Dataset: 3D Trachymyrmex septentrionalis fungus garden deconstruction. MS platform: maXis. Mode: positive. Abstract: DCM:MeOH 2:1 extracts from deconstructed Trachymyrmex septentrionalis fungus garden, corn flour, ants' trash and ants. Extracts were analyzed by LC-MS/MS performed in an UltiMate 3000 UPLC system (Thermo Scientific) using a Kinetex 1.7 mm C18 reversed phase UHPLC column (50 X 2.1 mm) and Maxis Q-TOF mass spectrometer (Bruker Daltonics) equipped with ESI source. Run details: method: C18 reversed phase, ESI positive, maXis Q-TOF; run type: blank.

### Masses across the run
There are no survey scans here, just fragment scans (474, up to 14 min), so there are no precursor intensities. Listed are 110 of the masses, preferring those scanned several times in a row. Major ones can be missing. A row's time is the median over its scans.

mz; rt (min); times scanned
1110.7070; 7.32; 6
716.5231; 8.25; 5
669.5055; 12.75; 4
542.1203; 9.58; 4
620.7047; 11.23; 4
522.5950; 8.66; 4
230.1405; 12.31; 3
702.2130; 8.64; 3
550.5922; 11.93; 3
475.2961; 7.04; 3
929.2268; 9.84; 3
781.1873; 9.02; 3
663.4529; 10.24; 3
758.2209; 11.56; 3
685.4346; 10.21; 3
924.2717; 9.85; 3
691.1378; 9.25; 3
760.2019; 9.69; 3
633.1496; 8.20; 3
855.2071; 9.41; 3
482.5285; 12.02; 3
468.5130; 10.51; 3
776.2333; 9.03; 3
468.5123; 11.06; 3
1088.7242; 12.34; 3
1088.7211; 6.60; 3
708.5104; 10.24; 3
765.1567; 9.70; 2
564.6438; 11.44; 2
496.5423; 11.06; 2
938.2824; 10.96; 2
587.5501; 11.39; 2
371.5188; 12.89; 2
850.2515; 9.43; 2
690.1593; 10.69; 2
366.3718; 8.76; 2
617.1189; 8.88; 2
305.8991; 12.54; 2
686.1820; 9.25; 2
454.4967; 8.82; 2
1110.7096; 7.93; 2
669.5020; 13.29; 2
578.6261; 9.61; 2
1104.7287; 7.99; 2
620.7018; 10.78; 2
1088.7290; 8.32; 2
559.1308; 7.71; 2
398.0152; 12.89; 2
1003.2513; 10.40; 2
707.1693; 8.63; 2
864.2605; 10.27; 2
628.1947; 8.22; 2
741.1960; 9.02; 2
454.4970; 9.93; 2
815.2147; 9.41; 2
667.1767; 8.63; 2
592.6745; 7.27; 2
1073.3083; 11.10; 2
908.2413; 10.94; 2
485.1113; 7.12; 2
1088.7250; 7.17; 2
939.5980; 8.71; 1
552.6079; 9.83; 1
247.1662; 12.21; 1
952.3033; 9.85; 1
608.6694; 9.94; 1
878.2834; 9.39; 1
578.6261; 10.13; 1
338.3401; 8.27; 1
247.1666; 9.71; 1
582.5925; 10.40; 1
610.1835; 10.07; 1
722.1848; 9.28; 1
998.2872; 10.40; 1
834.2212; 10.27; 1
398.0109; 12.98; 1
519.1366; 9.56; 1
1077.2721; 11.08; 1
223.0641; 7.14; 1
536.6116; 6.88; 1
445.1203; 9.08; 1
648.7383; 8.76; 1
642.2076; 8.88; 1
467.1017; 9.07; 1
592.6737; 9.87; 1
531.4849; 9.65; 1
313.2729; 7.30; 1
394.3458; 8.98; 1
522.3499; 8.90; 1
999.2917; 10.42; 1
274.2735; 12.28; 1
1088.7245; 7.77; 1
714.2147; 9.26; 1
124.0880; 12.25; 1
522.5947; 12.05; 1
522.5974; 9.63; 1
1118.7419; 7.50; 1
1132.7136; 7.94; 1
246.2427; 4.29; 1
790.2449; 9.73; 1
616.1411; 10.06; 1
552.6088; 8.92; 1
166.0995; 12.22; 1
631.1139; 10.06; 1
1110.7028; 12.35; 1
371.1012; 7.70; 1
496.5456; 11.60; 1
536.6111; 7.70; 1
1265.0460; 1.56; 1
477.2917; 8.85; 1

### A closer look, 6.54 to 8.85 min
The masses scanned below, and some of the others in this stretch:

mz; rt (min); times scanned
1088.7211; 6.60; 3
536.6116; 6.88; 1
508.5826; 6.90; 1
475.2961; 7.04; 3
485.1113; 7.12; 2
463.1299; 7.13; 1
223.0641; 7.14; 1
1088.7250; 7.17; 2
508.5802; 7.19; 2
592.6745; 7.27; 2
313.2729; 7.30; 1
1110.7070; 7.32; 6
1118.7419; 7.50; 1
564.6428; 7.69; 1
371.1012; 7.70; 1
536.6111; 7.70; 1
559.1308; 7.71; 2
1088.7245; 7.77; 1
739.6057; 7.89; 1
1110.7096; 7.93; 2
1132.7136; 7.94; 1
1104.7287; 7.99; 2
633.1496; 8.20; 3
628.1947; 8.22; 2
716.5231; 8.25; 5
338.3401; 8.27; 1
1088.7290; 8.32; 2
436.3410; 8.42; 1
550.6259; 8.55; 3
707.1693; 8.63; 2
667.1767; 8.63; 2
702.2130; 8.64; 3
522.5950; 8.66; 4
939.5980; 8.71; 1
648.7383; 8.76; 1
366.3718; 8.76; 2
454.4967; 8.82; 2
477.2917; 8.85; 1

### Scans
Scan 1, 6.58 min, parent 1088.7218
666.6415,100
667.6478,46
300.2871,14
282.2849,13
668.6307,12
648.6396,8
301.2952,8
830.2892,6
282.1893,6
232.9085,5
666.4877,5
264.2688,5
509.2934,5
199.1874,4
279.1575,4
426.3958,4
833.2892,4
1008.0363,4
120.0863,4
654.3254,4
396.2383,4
Best ion formula, uncertain: C54H107NO18P+. Likely class: Sphingolipids.
Fragment ions: 264.2688 = C18H34N+; 396.2383 = C21H34NO6+; 426.3958 = C26H52NO3+; 509.2934 = C31H41O6+; 666.6415 = C42H84NO4+
Possible structures for C54H106NO18P [M+H]+ (probability): MIPC t18:0/24:0, CCCCCCCCCCCCCCCCCCCCCCC(O)C(=O)NC(COP(=O)(O)OC1C(O)C(O)C(O)C(O)C1OC1OC(CO)C(O)C(O)C1O)C(O)C(O)CCCCCCCCCCCCCC: 0.15; not listed: 0.85

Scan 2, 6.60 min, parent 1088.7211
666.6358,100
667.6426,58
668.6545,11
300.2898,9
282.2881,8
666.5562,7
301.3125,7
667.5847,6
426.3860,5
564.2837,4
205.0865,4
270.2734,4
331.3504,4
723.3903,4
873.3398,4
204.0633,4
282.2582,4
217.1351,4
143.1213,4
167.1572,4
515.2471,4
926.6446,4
Best ion formula, uncertain: C54H107NO18P+. Likely class: Sphingolipids. This scan alone may not settle the call.
Fragment ions: 204.0633 = C4H15NO6P+; 205.0865 = C12H13O3+; 300.2898 = C18H38NO2+; 301.3125 = C19H41O2+; 667.5847 = C41H80O4P+; 668.6545 = C42H86NO4+
Possible structures for C54H106NO18P [M+H]+ (probability): MIPC t18:0/24:0, CCCCCCCCCCCCCCCCCCCCCCC(O)C(=O)NC(COP(=O)(O)OC1C(O)C(O)C(O)C(O)C1OC1OC(CO)C(O)C(O)C1O)C(O)C(O)CCCCCCCCCCCCCC: 0.12; not listed: 0.88

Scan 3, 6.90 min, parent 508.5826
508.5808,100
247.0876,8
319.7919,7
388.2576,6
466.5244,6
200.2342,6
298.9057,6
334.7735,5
Best ion formula, uncertain: C35H74N+. This scan alone may not settle the call.

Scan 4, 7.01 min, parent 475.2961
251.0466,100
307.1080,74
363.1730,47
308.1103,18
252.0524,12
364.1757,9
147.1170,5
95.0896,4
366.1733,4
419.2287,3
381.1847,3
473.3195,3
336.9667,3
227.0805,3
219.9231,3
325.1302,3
Best ion formula, uncertain: C28H44O4P+. This spectrum alone may not be enough to confirm it.
Fragment ions: 147.1170 = C11H15+; 251.0466 = C12H12O4P+; 363.1730 = C20H28O4P+
Possible structures for C28H43O4P [M+H]+ (probability): bis(2,4-ditert-butylphenyl) hydrogen phosphate, CC(C)(C)c1ccc(OP(=O)(O)Oc2ccc(C(C)(C)C)cc2C(C)(C)C)c(C(C)(C)C)c1: 0.19; bis(3,5-ditert-butyl-4-hydroxyphenyl)phosphinic acid, CC(C)(C)c1cc(P(=O)(O)c2cc(C(C)(C)C)c(O)c(C(C)(C)C)c2)cc(C(C)(C)C)c1O: 0.03; CC(C)(C)c1cc(-c2cc(C(C)(C)C)cc(C(C)(C)C)c2OP(O)O)c(O)c(C(C)(C)C)c1: 0.03; bis(3,5-ditert-butylphenyl) hydrogen phosphate, CC(C)(C)c1cc(OP(=O)(O)Oc2cc(C(C)(C)C)cc(C(C)(C)C)c2)cc(C(C)(C)C)c1: 0.03; not listed: 0.72

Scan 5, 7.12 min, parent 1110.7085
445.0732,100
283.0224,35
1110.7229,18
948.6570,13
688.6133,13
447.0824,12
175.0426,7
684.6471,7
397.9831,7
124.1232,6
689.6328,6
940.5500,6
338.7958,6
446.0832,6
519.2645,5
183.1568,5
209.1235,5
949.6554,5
Best ion formula, uncertain: C54H106NNaO18P+. Likely class: Sphingolipids. Another ion of the same compound would help confirm this.
Fragment ions: 684.6471 = C42H87NO3P+

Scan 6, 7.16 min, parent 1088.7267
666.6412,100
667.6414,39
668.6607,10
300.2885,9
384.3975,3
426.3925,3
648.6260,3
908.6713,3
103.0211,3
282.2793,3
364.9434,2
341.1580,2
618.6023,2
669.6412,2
Best ion formula, uncertain: C54H107NO18P+.
Fragment ions: 666.6412 = C42H84NO4+; 668.6607 = C42H86NO4+
Possible structures for C54H106NO18P [M+H]+ (probability): MIPC t18:0/24:0, CCCCCCCCCCCCCCCCCCCCCCC(O)C(=O)NC(COP(=O)(O)OC1C(O)C(O)C(O)C(O)C1OC1OC(CO)C(O)C(O)C1O)C(O)C(O)CCCCCCCCCCCCCC: 0.15; not listed: 0.85

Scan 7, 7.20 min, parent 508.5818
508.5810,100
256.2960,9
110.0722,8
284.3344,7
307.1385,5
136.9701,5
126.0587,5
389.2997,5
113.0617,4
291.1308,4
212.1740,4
Best ion formula, uncertain: C35H74N+.

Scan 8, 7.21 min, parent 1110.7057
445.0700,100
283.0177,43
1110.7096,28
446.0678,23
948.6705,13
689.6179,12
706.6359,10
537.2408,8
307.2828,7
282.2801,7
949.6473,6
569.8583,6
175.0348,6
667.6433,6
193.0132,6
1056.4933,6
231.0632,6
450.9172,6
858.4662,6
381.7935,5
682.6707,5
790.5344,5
Best ion formula, uncertain: C54H106NNaO18P+. Likely class: Sphingolipids. This scan alone may not settle the call.
Fragment ions: 193.0132 = C9H5O5+; 282.2801 = C18H36NO+; 682.6707 = C43H88NO4+; 1110.7096 = precursor

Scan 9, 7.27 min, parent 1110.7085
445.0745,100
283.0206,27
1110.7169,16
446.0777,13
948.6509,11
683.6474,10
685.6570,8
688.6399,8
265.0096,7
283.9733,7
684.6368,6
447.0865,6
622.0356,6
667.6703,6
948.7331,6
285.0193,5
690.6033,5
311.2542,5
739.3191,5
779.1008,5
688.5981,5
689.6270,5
Best ion formula, uncertain: C54H106NNaO18P+. Likely class: Sphingolipids. This scan alone may not settle the call.
Fragment ions: 265.0096 = C6H11NaO8P+; 683.6474 = C43H88O3P+; 688.6399 = C41H87NO4P+; 1110.7169 = precursor

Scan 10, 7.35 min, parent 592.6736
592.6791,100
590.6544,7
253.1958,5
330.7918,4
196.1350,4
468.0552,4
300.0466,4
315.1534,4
Best ion formula, uncertain: C41H86N+. This scan alone may not settle the call.

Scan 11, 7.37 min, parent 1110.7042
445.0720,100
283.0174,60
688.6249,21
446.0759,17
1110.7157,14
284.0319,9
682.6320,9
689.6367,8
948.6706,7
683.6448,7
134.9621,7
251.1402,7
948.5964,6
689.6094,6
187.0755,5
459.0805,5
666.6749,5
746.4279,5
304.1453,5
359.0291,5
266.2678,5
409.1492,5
Ion C54H106NNaO18P+, likely [M+Na]+ of C54H106NO18P; structure open.

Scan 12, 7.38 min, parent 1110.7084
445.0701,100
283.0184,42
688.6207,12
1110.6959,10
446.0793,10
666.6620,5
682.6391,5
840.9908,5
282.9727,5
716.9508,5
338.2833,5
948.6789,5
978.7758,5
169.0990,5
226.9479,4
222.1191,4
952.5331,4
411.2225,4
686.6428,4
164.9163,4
Best ion formula, uncertain: C54H106NNaO18P+. This scan alone may not settle the call.

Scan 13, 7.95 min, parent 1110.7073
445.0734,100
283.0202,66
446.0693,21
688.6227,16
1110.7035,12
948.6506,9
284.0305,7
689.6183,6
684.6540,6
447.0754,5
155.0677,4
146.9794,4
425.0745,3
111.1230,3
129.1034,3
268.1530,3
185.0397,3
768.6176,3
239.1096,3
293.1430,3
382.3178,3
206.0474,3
Best ion formula, uncertain: C54H106NNaO18P+. This scan alone may not settle the call.
Fragment ions: 283.0202 = C6H13NaO9P+; 1110.7035 = precursor

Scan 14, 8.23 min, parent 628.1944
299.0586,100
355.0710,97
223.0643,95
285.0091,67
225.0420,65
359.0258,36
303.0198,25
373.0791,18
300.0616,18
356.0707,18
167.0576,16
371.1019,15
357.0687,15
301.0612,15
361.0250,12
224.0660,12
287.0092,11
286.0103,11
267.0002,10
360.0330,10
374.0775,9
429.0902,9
Likely siloxane background ion.

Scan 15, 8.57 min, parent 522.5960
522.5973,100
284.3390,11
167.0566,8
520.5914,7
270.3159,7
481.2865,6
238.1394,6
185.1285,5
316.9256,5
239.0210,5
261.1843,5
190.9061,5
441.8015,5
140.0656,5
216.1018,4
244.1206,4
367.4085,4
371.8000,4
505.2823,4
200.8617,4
Best ion formula, uncertain: C36H76N+.

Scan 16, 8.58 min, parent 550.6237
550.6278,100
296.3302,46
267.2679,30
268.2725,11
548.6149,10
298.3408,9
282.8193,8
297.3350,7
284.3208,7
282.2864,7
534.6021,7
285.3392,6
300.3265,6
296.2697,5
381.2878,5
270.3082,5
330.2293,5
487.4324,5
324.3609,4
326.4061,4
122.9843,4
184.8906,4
The ion is C38H80N+. This scan alone may not settle the call.

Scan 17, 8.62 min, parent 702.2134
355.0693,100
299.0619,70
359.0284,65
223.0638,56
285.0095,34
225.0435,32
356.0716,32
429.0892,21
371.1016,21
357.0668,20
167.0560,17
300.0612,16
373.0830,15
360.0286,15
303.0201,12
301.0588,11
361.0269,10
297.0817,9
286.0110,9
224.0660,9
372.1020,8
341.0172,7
Likely siloxane background ion.

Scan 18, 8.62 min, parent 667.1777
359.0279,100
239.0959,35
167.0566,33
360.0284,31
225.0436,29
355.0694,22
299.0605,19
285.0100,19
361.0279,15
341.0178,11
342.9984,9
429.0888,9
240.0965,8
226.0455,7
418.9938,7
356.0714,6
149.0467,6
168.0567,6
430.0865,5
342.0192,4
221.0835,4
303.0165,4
Likely siloxane background ion.

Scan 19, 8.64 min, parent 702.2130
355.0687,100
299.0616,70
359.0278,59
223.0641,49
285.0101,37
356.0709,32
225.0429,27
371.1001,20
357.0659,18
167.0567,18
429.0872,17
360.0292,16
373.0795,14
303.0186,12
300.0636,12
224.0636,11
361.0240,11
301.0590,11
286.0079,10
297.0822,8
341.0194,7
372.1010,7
Likely siloxane background ion.

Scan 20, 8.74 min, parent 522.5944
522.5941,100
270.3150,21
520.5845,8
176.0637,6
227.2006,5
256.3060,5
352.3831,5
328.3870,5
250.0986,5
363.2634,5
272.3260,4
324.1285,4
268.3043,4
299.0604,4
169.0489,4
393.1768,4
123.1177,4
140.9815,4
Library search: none. Formula candidates: C36H76N+, score 0.18. Low-mass fragments fit 123.1177 C9H15+.

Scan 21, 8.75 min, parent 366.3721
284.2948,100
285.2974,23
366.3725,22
Tentatively N-cyclohexyloctadecanamide, CCCCCCCCCCCCCCCCCC(=O)NC1CCCCC1 or a related isomer (C24H47NO, [M+H]+).
Fragment ions: 284.2948 = C18H38NO+; 366.3725 = precursor

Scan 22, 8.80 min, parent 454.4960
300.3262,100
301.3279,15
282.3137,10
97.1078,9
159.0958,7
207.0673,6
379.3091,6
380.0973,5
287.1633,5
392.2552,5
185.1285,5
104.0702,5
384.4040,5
Best ion formula, uncertain: C30H64NO+.
Fragment ions: 300.3262 = C19H42NO+

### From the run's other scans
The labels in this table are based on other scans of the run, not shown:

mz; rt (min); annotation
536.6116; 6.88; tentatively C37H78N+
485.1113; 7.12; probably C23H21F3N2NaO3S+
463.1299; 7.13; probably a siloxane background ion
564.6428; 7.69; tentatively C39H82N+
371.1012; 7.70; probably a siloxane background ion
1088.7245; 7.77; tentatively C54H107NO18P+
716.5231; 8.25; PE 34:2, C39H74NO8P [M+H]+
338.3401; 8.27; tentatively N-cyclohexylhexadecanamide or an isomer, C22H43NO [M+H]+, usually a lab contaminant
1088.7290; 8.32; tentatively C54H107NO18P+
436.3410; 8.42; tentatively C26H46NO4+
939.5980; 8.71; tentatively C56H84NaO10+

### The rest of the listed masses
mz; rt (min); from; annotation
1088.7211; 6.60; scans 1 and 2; tentatively C54H107NO18P+
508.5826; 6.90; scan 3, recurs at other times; tentatively C35H74N+ (perhaps background, or a peak's tail)
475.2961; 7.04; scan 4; tentatively C28H44O4P+
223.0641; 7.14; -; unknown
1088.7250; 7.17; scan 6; tentatively C54H107NO18P+
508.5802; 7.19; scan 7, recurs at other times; tentatively C35H74N+ (perhaps background, or a peak's tail)
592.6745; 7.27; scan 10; tentatively C41H86N+
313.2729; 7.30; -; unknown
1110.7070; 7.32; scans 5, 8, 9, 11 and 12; probably C54H106NO18P [M+Na]+
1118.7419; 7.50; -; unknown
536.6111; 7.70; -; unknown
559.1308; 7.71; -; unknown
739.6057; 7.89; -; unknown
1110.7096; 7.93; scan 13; tentatively C54H106NNaO18P+
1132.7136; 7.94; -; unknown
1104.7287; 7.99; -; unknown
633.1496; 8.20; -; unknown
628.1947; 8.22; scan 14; probably a siloxane background ion
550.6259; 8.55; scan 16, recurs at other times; probably C38H80N+ (perhaps background, or a peak's tail)
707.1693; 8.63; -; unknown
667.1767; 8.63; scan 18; probably a siloxane background ion
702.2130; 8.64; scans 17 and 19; probably a siloxane background ion
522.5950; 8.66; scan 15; tentatively C36H76N+
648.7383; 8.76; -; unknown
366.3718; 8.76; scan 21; tentatively N-cyclohexyloctadecanamide or an isomer, C24H47NO [M+H]+, usually a lab contaminant
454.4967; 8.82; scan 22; tentatively C30H64NO+
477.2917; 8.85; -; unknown